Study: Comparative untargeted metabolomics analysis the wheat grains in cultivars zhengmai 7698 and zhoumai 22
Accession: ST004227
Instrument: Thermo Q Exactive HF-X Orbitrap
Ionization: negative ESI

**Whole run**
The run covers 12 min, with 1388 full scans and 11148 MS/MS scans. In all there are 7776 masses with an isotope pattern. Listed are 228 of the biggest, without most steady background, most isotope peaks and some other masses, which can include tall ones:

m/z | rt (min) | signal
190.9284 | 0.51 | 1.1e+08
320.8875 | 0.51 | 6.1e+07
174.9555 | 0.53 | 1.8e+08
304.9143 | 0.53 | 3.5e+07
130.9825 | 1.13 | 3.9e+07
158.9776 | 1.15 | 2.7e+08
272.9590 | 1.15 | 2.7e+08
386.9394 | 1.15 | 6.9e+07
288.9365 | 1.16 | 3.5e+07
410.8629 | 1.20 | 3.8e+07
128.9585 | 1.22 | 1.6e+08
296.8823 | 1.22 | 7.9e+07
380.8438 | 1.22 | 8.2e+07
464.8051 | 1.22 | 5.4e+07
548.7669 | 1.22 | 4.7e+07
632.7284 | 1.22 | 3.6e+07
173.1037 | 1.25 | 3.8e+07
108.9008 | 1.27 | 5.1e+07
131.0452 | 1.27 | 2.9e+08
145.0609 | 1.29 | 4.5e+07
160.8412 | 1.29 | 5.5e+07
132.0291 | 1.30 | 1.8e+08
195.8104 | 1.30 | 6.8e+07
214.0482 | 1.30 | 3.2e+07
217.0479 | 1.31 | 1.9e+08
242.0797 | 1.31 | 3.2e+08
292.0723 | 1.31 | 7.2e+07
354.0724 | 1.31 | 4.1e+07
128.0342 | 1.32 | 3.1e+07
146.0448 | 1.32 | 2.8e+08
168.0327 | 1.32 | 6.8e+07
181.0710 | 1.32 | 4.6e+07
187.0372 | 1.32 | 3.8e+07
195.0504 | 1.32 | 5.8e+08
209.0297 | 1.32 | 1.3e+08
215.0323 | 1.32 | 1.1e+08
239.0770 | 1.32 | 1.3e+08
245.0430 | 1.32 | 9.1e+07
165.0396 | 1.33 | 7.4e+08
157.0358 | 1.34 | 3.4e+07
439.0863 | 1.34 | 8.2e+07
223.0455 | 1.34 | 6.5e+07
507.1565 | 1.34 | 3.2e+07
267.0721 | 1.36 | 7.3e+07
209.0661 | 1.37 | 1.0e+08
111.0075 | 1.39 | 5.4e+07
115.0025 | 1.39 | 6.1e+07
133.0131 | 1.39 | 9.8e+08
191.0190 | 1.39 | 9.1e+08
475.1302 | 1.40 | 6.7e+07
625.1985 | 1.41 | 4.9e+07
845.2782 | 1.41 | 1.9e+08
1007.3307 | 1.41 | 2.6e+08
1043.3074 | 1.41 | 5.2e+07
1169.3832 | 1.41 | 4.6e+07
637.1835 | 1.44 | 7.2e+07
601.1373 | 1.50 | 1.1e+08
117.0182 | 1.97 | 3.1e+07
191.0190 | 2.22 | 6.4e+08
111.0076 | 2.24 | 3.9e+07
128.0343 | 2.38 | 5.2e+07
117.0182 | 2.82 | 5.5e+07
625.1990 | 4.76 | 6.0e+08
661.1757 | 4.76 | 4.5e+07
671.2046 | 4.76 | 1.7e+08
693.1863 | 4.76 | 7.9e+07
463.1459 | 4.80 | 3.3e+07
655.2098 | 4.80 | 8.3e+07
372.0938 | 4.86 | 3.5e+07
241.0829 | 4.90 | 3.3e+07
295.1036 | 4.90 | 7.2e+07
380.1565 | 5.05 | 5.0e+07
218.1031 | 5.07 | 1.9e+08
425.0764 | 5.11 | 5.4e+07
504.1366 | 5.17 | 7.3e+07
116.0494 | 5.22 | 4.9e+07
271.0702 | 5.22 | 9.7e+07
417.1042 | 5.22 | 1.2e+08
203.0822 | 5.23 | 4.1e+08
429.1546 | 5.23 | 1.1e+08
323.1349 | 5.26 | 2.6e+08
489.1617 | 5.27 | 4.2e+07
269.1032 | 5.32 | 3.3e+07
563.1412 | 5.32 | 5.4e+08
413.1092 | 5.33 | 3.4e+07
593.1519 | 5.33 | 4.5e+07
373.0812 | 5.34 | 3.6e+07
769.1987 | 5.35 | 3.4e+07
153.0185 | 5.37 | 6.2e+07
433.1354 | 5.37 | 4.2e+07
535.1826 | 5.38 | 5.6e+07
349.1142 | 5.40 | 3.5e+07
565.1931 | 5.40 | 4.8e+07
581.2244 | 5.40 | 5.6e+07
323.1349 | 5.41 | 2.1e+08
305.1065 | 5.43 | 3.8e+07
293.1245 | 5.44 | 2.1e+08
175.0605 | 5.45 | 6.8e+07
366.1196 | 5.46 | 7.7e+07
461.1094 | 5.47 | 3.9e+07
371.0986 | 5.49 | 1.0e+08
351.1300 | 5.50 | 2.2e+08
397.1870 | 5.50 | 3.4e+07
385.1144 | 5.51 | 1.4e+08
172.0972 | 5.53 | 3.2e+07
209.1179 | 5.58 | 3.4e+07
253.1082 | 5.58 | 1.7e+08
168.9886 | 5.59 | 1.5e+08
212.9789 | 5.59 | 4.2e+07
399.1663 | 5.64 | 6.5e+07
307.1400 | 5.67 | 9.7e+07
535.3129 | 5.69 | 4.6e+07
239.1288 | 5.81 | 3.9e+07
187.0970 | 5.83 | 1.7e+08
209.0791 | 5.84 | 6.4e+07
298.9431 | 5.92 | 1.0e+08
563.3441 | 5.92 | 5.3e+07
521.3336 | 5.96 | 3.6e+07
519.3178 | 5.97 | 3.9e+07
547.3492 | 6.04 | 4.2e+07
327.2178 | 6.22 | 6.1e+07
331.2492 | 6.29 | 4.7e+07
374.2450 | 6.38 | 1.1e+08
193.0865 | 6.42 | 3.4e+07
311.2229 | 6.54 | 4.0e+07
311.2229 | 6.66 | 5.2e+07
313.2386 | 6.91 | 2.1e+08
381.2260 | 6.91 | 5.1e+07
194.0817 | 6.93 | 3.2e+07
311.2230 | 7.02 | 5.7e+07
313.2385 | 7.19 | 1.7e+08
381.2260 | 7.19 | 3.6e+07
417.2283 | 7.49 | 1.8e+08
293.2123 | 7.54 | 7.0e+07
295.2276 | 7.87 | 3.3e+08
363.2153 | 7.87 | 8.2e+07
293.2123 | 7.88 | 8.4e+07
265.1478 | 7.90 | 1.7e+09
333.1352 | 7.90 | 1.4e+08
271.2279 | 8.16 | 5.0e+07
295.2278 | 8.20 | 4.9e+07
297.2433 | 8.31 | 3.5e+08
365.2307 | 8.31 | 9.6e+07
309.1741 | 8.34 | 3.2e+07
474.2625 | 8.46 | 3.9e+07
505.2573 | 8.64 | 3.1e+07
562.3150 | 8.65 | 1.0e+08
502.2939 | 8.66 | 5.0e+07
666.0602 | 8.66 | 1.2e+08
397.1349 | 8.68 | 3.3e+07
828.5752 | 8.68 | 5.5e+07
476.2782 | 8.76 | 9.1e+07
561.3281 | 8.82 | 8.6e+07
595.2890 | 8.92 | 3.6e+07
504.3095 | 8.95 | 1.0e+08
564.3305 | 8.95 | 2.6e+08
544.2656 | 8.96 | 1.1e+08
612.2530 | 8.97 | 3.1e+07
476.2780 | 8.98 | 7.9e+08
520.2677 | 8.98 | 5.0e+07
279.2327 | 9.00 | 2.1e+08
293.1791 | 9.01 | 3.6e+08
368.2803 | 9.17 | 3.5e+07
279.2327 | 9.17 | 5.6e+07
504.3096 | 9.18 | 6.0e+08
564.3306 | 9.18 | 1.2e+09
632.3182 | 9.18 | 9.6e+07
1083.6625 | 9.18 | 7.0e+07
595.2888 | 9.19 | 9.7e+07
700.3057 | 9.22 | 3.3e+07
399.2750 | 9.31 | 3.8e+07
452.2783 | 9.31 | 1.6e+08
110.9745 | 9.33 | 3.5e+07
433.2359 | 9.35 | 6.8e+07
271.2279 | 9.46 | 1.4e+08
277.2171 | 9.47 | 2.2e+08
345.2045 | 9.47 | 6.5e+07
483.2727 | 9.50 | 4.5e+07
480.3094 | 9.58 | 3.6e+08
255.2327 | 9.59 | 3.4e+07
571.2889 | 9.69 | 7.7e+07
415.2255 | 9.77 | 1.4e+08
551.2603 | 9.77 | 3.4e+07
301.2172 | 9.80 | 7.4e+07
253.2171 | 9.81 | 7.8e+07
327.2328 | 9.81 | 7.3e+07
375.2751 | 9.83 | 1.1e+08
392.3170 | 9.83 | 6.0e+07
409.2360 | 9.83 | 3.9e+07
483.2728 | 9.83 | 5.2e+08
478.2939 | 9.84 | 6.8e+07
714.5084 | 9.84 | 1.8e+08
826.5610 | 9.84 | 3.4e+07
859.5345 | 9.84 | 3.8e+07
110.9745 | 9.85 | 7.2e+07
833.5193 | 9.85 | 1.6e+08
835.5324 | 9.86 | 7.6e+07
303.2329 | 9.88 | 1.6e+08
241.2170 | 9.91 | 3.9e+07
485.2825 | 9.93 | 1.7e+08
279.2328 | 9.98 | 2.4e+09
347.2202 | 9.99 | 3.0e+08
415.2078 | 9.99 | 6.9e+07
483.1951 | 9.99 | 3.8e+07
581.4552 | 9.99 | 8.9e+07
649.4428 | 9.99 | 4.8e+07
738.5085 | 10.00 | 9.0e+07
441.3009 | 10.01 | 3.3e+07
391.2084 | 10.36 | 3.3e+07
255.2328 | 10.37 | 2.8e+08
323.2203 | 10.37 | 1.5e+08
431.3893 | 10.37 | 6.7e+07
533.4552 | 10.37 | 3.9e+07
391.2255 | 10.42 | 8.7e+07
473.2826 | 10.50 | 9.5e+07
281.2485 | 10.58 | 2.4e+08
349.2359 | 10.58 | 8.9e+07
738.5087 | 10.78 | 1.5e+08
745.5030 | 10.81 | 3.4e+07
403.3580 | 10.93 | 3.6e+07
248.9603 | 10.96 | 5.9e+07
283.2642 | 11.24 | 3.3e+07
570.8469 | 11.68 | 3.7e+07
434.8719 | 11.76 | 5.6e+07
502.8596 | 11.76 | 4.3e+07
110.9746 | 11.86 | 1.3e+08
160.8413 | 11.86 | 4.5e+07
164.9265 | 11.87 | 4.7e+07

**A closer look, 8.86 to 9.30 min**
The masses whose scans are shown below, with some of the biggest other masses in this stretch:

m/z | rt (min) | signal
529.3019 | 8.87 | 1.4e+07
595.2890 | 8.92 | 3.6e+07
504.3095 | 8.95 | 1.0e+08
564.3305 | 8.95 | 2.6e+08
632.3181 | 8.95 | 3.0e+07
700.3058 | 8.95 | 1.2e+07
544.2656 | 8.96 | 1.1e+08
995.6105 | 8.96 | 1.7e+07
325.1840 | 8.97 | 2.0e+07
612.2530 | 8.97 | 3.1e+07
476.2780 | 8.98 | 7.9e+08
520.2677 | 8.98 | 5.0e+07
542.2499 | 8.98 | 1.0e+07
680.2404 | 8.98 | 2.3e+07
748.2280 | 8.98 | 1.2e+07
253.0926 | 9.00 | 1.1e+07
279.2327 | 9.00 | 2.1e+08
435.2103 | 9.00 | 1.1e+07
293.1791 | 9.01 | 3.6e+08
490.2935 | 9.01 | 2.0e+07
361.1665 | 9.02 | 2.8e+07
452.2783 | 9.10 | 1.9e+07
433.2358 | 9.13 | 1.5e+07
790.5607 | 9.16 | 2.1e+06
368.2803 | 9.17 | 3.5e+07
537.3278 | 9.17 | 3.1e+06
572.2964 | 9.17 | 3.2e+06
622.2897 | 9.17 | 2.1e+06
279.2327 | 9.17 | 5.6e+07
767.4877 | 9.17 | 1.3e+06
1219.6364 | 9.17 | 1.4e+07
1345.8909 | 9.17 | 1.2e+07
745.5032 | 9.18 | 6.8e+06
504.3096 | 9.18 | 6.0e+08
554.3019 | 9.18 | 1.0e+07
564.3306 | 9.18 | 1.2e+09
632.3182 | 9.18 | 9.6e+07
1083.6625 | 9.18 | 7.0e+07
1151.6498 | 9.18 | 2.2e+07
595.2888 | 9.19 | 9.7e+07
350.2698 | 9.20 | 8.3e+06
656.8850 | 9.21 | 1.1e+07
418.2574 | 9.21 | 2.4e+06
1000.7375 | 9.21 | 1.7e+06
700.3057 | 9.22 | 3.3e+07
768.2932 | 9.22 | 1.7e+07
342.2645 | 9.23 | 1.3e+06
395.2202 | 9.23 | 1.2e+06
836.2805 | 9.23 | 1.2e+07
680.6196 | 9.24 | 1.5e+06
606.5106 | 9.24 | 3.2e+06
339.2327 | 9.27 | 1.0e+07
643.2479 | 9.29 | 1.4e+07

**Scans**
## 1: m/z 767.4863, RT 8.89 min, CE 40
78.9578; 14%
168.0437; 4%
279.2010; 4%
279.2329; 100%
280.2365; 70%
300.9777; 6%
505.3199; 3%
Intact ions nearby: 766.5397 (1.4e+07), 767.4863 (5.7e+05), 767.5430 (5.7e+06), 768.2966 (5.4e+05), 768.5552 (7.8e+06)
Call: Ion formula C42H72O10P-; adduct and structure open. The spectrum may be mixed.

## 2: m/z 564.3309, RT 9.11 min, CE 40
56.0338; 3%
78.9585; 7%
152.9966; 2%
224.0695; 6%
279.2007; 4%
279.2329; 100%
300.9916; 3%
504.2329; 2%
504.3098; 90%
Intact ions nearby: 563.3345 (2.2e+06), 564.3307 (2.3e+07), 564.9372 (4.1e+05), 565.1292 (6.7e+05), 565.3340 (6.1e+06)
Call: Ion formula C27H51NO9P-; adduct and structure open. Another ion of the same compound would help confirm this.

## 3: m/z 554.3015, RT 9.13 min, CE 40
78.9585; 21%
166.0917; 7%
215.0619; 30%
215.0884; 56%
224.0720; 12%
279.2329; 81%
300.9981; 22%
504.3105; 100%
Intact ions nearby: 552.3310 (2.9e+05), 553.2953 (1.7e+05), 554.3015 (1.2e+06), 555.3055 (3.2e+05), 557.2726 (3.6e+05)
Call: Ion formula probably C26H50ClNO7P-. A better scan would help confirm this.

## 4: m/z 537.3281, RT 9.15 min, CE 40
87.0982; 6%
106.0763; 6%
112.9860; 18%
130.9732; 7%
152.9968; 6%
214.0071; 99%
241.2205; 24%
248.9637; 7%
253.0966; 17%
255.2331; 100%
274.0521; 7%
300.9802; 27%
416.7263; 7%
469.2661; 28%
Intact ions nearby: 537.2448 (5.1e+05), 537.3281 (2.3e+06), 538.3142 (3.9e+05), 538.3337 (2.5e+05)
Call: Ion formula probably C26H49O11-. A better scan would help confirm this. Much of the strong signal is not assigned to this ion.

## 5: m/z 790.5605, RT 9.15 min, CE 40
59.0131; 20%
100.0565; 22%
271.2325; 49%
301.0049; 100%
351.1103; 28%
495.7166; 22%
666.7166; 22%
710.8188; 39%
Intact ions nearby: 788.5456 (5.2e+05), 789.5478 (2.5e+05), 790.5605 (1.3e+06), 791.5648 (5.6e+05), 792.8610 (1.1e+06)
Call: Ion formula probably C42H81NO10P-.

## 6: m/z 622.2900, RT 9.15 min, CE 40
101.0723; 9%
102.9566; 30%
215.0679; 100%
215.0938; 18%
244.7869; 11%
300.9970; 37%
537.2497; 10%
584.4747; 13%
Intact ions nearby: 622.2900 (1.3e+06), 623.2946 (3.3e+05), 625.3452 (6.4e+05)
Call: Ion formula probably C27H51ClNNaO9P-. Another ion of the same compound would help confirm this. Confidence 0.51.
Peaks:
215.0938: C13H13NO2-•

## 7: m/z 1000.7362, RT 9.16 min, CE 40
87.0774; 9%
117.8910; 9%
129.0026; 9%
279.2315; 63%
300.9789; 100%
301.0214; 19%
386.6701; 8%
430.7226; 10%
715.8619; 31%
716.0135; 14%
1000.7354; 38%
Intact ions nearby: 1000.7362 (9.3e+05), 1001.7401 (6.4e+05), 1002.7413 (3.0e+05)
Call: Ion formula probably C59H103NO9P-. A better scan would help confirm this.

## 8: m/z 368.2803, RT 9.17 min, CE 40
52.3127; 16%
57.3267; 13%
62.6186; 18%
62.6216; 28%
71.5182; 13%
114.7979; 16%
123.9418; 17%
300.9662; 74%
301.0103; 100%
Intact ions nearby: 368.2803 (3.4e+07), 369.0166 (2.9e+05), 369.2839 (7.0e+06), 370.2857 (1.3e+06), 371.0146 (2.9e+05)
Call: Ion formula probably C21H38NO4-. Much of the strong signal is not assigned to this ion.

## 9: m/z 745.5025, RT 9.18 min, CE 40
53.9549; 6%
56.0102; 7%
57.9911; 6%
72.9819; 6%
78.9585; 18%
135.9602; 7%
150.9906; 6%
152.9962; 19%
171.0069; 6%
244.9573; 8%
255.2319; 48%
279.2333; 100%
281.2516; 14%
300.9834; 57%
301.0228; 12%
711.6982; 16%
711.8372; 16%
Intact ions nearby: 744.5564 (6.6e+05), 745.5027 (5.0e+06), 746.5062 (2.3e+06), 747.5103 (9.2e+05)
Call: Ion formula C40H74O10P-; adduct and structure open. A better scan would help confirm this.

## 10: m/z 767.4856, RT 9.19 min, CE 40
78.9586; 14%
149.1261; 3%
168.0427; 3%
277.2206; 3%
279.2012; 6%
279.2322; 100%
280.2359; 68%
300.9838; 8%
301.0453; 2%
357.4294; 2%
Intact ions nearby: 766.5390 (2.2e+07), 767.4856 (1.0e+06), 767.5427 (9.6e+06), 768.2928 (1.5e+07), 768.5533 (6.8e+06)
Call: Ion formula C42H72O10P-; adduct and structure open. The spectrum may be mixed.

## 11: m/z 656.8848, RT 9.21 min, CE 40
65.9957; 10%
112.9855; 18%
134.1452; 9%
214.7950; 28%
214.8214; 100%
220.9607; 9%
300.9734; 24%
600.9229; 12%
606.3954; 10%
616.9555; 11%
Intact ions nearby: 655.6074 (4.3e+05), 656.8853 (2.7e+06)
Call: Likely inorganic or metal-containing ion. Confidence 0.65.

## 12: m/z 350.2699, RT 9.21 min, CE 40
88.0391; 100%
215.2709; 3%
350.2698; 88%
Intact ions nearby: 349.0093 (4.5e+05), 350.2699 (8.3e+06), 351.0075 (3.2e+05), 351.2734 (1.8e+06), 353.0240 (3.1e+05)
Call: Likely the lipid FA 18:2 amide of alanine (C21H37NO3, [M-H]-). Confidence 0.82.
Peaks:
350.2698: precursor
88.0391: C3H6NO2-

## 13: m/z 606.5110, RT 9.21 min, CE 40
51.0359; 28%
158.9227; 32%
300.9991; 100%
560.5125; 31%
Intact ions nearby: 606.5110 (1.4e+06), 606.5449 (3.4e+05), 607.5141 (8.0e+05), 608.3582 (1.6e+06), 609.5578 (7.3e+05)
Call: Ion formula probably C37H68NO5-.

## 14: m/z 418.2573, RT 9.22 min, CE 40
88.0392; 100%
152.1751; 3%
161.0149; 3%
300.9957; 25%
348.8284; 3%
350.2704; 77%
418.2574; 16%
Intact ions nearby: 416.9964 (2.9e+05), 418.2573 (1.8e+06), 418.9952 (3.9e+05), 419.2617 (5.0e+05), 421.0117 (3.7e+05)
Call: Elutes with scan 12, and the two masses fit one molecule, C21H37NO3, as [M-H]- there and [M-H+HCOONa]- here. So this ion is probably C22H37NNaO5-.

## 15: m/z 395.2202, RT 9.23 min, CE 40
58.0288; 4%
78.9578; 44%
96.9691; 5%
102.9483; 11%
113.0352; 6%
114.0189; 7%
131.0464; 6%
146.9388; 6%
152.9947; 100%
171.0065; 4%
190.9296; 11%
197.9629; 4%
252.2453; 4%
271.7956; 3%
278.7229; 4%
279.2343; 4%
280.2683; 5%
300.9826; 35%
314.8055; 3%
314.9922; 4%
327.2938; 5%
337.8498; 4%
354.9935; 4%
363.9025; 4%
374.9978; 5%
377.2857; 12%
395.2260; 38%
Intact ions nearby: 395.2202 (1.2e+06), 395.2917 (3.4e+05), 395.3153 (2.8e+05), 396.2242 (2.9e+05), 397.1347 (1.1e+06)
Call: Likely the lipid LPA 15:0 (C18H37O7P, [M-H]-). Confidence 0.74.
Peaks:
152.9947: C3H6O5P-
96.9691: H2O4P-
78.9578: O3P-

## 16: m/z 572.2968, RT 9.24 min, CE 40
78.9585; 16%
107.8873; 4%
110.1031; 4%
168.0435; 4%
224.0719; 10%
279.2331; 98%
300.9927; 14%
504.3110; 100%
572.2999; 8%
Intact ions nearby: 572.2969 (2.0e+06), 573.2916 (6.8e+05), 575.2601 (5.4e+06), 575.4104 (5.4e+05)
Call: Ion formula probably C26H48NNaO9P-. Another ion of the same compound would help confirm this.

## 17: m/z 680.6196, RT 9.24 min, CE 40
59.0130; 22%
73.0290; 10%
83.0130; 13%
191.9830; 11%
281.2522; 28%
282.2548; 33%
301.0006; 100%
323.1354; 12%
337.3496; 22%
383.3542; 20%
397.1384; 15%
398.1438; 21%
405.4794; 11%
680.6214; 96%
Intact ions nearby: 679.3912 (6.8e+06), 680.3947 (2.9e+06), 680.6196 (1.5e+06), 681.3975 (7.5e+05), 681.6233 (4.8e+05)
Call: No formula scored well. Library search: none. The spectrum may be mixed.

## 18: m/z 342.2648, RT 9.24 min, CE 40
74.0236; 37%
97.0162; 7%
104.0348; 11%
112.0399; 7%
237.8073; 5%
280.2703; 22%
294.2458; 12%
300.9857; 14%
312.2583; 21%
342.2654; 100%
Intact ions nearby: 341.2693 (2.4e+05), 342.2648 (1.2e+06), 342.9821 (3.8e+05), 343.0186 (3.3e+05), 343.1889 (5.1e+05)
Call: No formula scored well. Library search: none.

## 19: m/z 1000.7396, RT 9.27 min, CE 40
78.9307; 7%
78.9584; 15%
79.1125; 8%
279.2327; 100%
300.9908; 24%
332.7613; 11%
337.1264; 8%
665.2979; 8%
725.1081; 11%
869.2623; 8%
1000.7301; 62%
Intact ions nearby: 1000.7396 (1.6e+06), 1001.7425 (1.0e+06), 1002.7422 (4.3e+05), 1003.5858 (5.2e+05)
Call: Ion formula probably C59H103NO9P-.

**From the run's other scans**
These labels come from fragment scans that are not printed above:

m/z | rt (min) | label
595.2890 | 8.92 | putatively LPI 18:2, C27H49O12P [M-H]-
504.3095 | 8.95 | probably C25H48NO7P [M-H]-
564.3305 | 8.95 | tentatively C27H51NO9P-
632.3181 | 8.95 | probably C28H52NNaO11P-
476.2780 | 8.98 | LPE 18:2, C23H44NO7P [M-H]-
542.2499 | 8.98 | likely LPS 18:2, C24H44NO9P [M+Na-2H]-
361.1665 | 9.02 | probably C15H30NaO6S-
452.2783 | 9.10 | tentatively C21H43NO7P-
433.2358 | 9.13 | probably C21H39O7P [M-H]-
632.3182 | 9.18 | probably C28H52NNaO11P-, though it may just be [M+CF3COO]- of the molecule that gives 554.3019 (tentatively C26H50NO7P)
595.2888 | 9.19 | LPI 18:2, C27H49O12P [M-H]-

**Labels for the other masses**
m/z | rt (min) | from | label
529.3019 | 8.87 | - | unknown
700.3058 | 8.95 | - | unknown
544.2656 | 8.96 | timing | probably [M-H+HCOONa]- of the molecule that gives 476.2780 (LPE 18:2)
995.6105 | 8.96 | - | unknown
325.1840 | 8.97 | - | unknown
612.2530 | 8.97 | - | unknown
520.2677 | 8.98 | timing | probably [M-H]- of the molecule that gives 542.2499 (likely LPS 18:2)
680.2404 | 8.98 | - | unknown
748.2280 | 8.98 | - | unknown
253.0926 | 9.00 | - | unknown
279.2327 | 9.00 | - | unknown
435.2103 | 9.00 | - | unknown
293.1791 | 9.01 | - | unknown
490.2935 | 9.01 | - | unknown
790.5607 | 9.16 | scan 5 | tentatively C42H81NO10P-
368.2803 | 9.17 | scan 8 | tentatively C21H38NO4- (the spectrum may be mixed)
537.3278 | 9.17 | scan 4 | tentatively C26H49O11- (the spectrum may be mixed)
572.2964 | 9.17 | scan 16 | tentatively C26H48NNaO9P-
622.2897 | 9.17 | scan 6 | tentatively C27H51ClNNaO9P-
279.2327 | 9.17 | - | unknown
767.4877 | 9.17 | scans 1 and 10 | probably C42H72O10P- (the spectrum may be mixed)
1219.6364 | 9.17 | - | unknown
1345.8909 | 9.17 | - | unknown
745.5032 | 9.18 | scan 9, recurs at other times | probably C40H74O10P- (perhaps background, or a peak's tail)
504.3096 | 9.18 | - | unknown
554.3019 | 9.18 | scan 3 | tentatively C26H50ClNO7P-, which with 564.3306 fits [M+Cl]- of C26H50NO7P
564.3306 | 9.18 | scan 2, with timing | probably [M+HCOO]- of the molecule that gives 554.3019 (tentatively C26H50NO7P)
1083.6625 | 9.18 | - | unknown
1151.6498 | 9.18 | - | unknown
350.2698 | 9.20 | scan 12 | likely FA 18:2 amide of alanine, C21H37NO3 [M-H]-
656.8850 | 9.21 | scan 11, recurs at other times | probably an inorganic or metal-containing ion (perhaps background, or a peak's tail)
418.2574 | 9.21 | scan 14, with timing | probably [M-H+HCOONa]- of the molecule that gives 350.2698 (likely FA 18:2 amide of alanine)
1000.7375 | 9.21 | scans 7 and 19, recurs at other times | tentatively C59H103NO9P- (perhaps background, or a peak's tail)
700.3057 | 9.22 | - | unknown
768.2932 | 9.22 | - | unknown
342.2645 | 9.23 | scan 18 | unknown
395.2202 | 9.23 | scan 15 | likely LPA 15:0, C18H37O7P [M-H]-
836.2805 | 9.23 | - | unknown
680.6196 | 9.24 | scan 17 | unknown
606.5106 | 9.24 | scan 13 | tentatively C37H68NO5-
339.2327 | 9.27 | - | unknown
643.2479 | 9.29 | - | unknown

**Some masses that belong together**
- At 8.98 min, 2 masses probably come from one molecule, LPE 18:2 (C23H44NO7P): 476.2780 [M-H]- and 544.2656 [M-H+HCOONa]-.
- At 8.98 min, 2 masses probably come from one molecule, likely LPS 18:2 (C24H44NO9P): 542.2499 [M+Na-2H]- and 520.2677 [M-H]-.
- At 9.18 min, 2 masses probably come from one molecule, C26H50NO7P: 554.3019 [M+Cl]- and 564.3306 [M+HCOO]-.
- At 9.20 min, 2 masses probably come from one molecule, likely FA 18:2 amide of alanine (C21H37NO3): 350.2698 [M-H]- and 418.2574 [M-H+HCOONa]-.